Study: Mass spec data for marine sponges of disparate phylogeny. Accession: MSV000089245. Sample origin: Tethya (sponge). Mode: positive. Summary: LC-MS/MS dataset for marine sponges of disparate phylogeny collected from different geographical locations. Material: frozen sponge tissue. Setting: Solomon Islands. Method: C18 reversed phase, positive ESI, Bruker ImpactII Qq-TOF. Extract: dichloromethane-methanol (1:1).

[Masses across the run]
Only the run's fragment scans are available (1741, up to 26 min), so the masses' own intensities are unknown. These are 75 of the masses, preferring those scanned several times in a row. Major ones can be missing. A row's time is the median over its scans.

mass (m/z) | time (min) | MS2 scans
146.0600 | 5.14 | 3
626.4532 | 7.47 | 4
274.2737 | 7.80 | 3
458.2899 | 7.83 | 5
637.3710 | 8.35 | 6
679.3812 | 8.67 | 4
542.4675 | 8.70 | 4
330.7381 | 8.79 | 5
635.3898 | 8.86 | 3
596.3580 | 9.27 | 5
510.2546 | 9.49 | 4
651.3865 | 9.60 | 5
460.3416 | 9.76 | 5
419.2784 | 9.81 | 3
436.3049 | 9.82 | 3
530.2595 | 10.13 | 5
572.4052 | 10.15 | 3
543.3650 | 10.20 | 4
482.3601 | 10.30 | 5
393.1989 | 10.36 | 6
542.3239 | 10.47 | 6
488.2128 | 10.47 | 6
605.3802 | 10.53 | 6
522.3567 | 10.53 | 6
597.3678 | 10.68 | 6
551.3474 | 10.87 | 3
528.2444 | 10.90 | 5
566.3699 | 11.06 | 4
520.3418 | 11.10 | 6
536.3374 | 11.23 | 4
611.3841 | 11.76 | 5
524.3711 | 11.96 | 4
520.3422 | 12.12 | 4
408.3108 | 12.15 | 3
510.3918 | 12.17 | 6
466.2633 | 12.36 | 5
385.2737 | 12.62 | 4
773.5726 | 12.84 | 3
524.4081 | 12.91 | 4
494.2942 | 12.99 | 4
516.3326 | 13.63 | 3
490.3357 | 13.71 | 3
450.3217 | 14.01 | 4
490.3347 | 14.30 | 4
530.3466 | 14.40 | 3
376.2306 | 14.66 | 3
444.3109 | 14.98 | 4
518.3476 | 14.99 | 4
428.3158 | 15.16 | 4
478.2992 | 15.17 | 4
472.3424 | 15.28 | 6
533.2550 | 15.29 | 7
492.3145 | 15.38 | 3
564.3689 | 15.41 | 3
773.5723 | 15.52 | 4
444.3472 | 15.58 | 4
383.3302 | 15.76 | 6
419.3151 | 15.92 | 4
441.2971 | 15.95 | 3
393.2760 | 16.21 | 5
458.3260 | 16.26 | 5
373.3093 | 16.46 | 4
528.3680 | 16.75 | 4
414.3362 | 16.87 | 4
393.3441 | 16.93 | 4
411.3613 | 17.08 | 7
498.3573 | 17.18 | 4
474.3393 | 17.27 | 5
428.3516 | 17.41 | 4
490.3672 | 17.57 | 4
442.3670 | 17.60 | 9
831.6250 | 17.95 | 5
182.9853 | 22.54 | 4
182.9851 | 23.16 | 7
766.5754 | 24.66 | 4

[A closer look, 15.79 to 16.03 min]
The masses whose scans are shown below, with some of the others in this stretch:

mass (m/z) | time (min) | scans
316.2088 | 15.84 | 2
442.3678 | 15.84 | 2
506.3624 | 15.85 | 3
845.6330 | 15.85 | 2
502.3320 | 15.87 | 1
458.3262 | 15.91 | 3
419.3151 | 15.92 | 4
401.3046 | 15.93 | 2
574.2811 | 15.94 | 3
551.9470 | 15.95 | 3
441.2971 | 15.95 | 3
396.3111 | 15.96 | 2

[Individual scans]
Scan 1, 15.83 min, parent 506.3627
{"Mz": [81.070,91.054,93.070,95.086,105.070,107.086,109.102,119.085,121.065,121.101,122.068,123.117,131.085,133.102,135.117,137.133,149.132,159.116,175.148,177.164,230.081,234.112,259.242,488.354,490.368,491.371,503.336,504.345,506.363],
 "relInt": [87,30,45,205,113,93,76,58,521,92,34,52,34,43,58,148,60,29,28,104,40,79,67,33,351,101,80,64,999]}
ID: Ion formula probably C33H48NO3+.
Peaks:
81.070 C6H9+
91.054 C7H7+
93.070 C7H9+
95.086 C7H11+
105.070 C8H9+
107.086 C8H11+
109.102 C8H13+
119.085 C9H11+
121.065 C8H9O+
131.085 C10H11+
133.102 C10H13+
149.132 C11H17+
159.116 C12H15+
175.148 C13H19+
177.164 C13H21+
230.081 C13H12NO3+
234.112 C13H16NO3+
259.242 C19H31+
488.354 C33H46NO2+
506.363 precursor

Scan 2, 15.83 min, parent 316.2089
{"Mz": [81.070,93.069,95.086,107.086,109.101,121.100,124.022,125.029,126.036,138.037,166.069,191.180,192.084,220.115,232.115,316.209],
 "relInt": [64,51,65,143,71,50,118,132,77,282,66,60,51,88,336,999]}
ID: Ion formula probably C20H30NS+.
Peaks:
81.070 C6H9+
93.069 C7H9+
95.086 C7H11+
107.086 C8H11+
109.101 C8H13+
124.022 C6H6NS+
126.036 C6H8NS+
138.037 C7H8NS+
166.069 C9H12NS+
191.180 C14H23+
192.084 C11H14NS+
220.115 C13H18NS+
232.115 C14H18NS+
316.209 precursor

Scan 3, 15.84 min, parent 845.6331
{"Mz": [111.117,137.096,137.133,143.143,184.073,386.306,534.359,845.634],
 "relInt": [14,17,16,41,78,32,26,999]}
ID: Low-mass fragments fit 111.117 C8H15+. Formula: undetermined. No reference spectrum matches.

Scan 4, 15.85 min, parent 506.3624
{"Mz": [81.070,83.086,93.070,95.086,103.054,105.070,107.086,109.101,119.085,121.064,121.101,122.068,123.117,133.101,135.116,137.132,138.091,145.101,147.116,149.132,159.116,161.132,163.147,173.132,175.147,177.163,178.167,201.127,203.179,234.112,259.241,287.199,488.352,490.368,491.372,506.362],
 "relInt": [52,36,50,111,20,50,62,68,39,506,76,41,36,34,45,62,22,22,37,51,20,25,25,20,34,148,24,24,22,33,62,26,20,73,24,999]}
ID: Ion formula probably C33H48NO3+.
Peaks:
81.070 C6H9+
83.086 C6H11+
93.070 C7H9+
95.086 C7H11+
103.054 C8H7+
105.070 C8H9+
107.086 C8H11+
109.101 C8H13+
119.085 C9H11+
121.064 C8H9O+
133.101 C10H13+
138.091 C8H12NO+
145.101 C11H13+
147.116 C11H15+
149.132 C11H17+
159.116 C12H15+
161.132 C12H17+
163.147 C12H19+
173.132 C13H17+
175.147 C13H19+
177.163 C13H21+
201.127 C14H17O+
203.179 C15H23+
234.112 C13H16NO3+
259.241 C19H31+
287.199 C19H27O2+
506.362 precursor

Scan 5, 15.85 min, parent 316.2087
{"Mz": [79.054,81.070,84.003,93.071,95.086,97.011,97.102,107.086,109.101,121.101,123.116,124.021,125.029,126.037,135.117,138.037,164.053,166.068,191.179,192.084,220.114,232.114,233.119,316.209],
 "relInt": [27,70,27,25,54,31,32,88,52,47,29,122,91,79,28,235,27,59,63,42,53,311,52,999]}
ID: Ion formula probably C20H30NS+.
Peaks:
79.054 C6H7+
81.070 C6H9+
93.071 C7H9+
95.086 C7H11+
97.011 C5H5S+
97.102 C7H13+
107.086 C8H11+
109.101 C8H13+
124.021 C6H6NS+
126.037 C6H8NS+
138.037 C7H8NS+
164.053 C9H10NS+
166.068 C9H12NS+
191.179 C14H23+
192.084 C11H14NS+
220.114 C13H18NS+
232.114 C14H18NS+
316.209 precursor

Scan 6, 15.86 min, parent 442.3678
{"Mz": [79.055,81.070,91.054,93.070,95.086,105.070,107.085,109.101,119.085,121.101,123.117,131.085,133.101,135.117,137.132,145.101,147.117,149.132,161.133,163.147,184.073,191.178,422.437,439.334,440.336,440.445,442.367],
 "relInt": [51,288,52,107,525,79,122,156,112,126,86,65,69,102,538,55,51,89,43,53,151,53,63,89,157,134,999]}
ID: The ion is C29H48NO2+. Class: Prenol lipids.
Peaks:
79.055 C6H7+
81.070 C6H9+
91.054 C7H7+
93.070 C7H9+
95.086 C7H11+
105.070 C8H9+
107.085 C8H11+
109.101 C8H13+
119.085 C9H11+
131.085 C10H11+
133.101 C10H13+
145.101 C11H13+
147.117 C11H15+
149.132 C11H17+
161.133 C12H17+
163.147 C12H19+
191.178 C14H23+
442.367 precursor

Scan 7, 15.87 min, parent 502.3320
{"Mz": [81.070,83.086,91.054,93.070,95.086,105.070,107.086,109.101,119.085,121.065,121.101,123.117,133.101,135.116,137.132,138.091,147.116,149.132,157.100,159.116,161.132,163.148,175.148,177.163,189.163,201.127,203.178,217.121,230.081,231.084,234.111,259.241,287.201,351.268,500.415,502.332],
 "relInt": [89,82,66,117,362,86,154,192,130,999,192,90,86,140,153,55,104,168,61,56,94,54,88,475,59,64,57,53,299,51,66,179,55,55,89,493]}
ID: Low-mass fragments fit 163.148 C12H19+, 149.132 C11H17+, 147.116 C11H15+, 133.101 C10H13+, 119.085 C9H11+, 109.101 C8H13+, 107.086 C8H11+, 105.070 C8H9+, 95.086 C7H11+, 93.070 C7H9+, 91.054 C7H7+, 83.086 C6H11+, 81.070 C6H9+. Formula candidates: C33H44NO3+, score 0.33. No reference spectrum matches. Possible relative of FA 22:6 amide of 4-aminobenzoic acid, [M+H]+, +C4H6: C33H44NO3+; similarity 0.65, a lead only.

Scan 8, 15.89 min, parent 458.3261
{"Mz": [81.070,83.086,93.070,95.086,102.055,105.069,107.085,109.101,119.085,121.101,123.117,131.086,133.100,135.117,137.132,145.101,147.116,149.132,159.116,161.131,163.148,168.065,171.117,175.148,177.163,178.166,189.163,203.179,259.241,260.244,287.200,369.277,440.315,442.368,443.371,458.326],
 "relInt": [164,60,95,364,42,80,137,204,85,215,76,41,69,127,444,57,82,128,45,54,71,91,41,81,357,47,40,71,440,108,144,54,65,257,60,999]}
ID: The ion is C28H44NO4+. Class: Prenol lipids.
Peaks:
81.070 C6H9+
83.086 C6H11+
93.070 C7H9+
95.086 C7H11+
102.055 C4H8NO2+
105.069 C8H9+
107.085 C8H11+
109.101 C8H13+
119.085 C9H11+
131.086 C10H11+
133.100 C10H13+
145.101 C11H13+
147.116 C11H15+
149.132 C11H17+
159.116 C12H15+
161.131 C12H17+
163.148 C12H19+
168.065 C8H10NO3+
171.117 C13H15+
175.148 C13H19+
177.163 C13H21+
189.163 C14H21+
203.179 C15H23+
259.241 C19H31+
287.200 C19H27O2+
369.277 C25H37O2+
440.315 C28H42NO3+
458.326 precursor

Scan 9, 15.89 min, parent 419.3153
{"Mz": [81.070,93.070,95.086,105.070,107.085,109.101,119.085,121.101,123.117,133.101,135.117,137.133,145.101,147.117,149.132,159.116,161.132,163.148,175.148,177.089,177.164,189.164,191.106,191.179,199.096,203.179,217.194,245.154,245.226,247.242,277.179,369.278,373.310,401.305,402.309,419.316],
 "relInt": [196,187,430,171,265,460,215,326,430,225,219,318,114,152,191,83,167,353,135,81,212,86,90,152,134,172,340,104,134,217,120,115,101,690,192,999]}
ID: The ion is C26H43O4+.
Peaks:
81.070 C6H9+
93.070 C7H9+
95.086 C7H11+
105.070 C8H9+
107.085 C8H11+
109.101 C8H13+
119.085 C9H11+
133.101 C10H13+
145.101 C11H13+
147.117 C11H15+
149.132 C11H17+
159.116 C12H15+
161.132 C12H17+
163.148 C12H19+
175.148 C13H19+
177.089 C11H13O2+
177.164 C13H21+
189.164 C14H21+
191.106 C12H15O2+
191.179 C14H23+
199.096 C10H15O4+
203.179 C15H23+
217.194 C16H25+
245.154 C16H21O2+
245.226 C18H29+
247.242 C18H31+
277.179 C17H25O3+
369.278 C25H37O2+
373.310 C25H41O2+
401.305 C26H41O3+
419.316 precursor

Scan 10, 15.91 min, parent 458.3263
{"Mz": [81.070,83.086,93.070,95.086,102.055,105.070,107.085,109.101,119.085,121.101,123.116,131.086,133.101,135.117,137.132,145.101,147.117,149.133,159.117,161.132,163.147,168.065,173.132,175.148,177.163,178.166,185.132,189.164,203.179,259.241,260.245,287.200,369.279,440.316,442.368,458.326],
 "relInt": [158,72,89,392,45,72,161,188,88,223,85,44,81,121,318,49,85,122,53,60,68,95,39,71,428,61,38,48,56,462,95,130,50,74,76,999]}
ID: The ion is C28H44NO4+. Class: Prenol lipids.
Peaks:
81.070 C6H9+
83.086 C6H11+
93.070 C7H9+
95.086 C7H11+
102.055 C4H8NO2+
105.070 C8H9+
107.085 C8H11+
109.101 C8H13+
119.085 C9H11+
131.086 C10H11+
133.101 C10H13+
145.101 C11H13+
147.117 C11H15+
149.133 C11H17+
159.117 C12H15+
161.132 C12H17+
163.147 C12H19+
168.065 C8H10NO3+
173.132 C13H17+
175.148 C13H19+
177.163 C13H21+
185.132 C14H17+
189.164 C14H21+
203.179 C15H23+
259.241 C19H31+
287.200 C19H27O2+
369.279 C25H37O2+
440.316 C28H42NO3+
458.326 precursor

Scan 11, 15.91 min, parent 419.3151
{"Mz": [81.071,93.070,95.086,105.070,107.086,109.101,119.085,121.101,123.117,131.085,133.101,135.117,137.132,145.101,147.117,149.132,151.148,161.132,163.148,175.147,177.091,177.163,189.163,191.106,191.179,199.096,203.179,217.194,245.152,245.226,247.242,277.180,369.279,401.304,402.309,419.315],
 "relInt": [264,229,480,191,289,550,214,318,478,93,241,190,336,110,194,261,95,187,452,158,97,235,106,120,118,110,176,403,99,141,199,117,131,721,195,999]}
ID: The ion is C26H43O4+.
Peaks:
81.071 C6H9+
93.070 C7H9+
95.086 C7H11+
105.070 C8H9+
107.086 C8H11+
109.101 C8H13+
119.085 C9H11+
131.085 C10H11+
133.101 C10H13+
145.101 C11H13+
147.117 C11H15+
149.132 C11H17+
151.148 C11H19+
161.132 C12H17+
163.148 C12H19+
175.147 C13H19+
177.091 C11H13O2+
177.163 C13H21+
189.163 C14H21+
191.106 C12H15O2+
191.179 C14H23+
199.096 C10H15O4+
203.179 C15H23+
217.194 C16H25+
245.152 C16H21O2+
245.226 C18H29+
247.242 C18H31+
277.180 C17H25O3+
369.279 C25H37O2+
401.304 C26H41O3+
419.315 precursor

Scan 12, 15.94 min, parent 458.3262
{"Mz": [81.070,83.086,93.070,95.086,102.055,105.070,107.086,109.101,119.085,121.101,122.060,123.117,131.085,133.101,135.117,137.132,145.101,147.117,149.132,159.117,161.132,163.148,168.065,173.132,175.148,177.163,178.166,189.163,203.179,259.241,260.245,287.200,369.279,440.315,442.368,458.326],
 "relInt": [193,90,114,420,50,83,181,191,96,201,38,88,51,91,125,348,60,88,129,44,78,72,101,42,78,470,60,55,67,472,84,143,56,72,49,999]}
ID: The ion is C28H44NO4+. Class: Prenol lipids.
Peaks:
81.070 C6H9+
83.086 C6H11+
93.070 C7H9+
95.086 C7H11+
102.055 C4H8NO2+
105.070 C8H9+
107.086 C8H11+
109.101 C8H13+
119.085 C9H11+
122.060 C7H8NO+
131.085 C10H11+
133.101 C10H13+
145.101 C11H13+
147.117 C11H15+
149.132 C11H17+
159.117 C12H15+
161.132 C12H17+
163.148 C12H19+
168.065 C8H10NO3+
173.132 C13H17+
175.148 C13H19+
177.163 C13H21+
189.163 C14H21+
203.179 C15H23+
259.241 C19H31+
287.200 C19H27O2+
369.279 C25H37O2+
440.315 C28H42NO3+
458.326 precursor

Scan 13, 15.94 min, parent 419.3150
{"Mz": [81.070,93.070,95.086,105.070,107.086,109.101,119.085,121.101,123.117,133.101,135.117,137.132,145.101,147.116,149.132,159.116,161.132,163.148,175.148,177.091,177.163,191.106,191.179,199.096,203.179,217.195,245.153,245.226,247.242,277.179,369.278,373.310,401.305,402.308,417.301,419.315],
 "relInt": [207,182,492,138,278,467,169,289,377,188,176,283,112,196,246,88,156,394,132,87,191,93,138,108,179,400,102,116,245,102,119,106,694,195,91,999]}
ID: The ion is C26H43O4+.
Peaks:
81.070 C6H9+
93.070 C7H9+
95.086 C7H11+
105.070 C8H9+
107.086 C8H11+
109.101 C8H13+
119.085 C9H11+
133.101 C10H13+
145.101 C11H13+
147.116 C11H15+
149.132 C11H17+
159.116 C12H15+
161.132 C12H17+
163.148 C12H19+
175.148 C13H19+
177.091 C11H13O2+
177.163 C13H21+
191.106 C12H15O2+
191.179 C14H23+
199.096 C10H15O4+
203.179 C15H23+
217.195 C16H25+
245.153 C16H21O2+
245.226 C18H29+
247.242 C18H31+
277.179 C17H25O3+
369.278 C25H37O2+
373.310 C25H41O2+
401.305 C26H41O3+
419.315 precursor

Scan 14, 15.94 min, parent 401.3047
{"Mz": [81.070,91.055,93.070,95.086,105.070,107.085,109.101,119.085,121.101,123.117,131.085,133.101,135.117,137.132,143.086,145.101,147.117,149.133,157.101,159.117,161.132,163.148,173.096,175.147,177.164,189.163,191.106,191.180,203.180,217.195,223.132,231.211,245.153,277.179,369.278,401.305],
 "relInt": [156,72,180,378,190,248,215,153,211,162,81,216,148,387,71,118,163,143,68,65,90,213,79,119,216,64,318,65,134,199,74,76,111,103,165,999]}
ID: Level 3: related to the [M+H-H2O]+ ion of Lithocholic acid, CC(CCC(=O)O)C1CCC2C3CCC4CC(O)CCC4(C)C3CCC12C, with +C2H2O (+42.0106 Da). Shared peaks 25, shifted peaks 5. Ion formula C26H41O3+. The formula is firmer than the structure.
Peaks:
81.070 C6H9+
93.070 C7H9+
95.086 C7H11+
105.070 C8H9+
107.085 C8H11+
109.101 C8H13+
119.085 C9H11+
131.085 C10H11+
133.101 C10H13+
145.101 C11H13+
147.117 C11H15+
149.133 C11H17+
159.117 C12H15+
161.132 C12H17+
163.148 C12H19+
173.096 C12H13O+
175.147 C13H19+
177.164 C13H21+
189.163 C14H21+
191.106 C12H15O2+
203.180 C15H23+
217.195 C16H25+
223.132 C13H19O3+
401.305 precursor

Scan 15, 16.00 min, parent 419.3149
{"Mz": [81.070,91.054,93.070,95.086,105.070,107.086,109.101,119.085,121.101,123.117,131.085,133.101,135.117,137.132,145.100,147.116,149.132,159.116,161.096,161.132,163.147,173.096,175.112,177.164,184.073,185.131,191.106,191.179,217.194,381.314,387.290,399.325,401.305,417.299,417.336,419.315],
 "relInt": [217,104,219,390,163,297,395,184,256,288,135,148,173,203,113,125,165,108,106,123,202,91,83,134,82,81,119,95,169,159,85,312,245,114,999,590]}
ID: Ion formula probably C26H43O4+.
Peaks:
81.070 C6H9+
91.054 C7H7+
93.070 C7H9+
95.086 C7H11+
105.070 C8H9+
107.086 C8H11+
109.101 C8H13+
119.085 C9H11+
131.085 C10H11+
133.101 C10H13+
145.100 C11H13+
147.116 C11H15+
149.132 C11H17+
159.116 C12H15+
161.096 C11H13O+
161.132 C12H17+
163.147 C12H19+
173.096 C12H13O+
175.112 C12H15O+
177.164 C13H21+
185.131 C14H17+
191.106 C12H15O2+
191.179 C14H23+
217.194 C16H25+
387.290 C25H39O3+
401.305 C26H41O3+
419.315 precursor

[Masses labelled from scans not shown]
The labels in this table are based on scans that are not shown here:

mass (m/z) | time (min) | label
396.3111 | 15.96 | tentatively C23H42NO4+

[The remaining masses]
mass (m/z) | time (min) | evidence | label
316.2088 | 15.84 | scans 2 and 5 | tentatively C20H30NS+
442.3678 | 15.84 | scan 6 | C29H48NO2+
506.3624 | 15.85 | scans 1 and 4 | tentatively C33H48NO3+
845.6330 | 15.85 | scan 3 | unassigned
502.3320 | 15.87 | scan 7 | unassigned
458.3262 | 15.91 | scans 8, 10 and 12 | C28H44NO4+
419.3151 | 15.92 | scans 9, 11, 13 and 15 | C26H43O4+
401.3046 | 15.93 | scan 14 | C26H41O3+
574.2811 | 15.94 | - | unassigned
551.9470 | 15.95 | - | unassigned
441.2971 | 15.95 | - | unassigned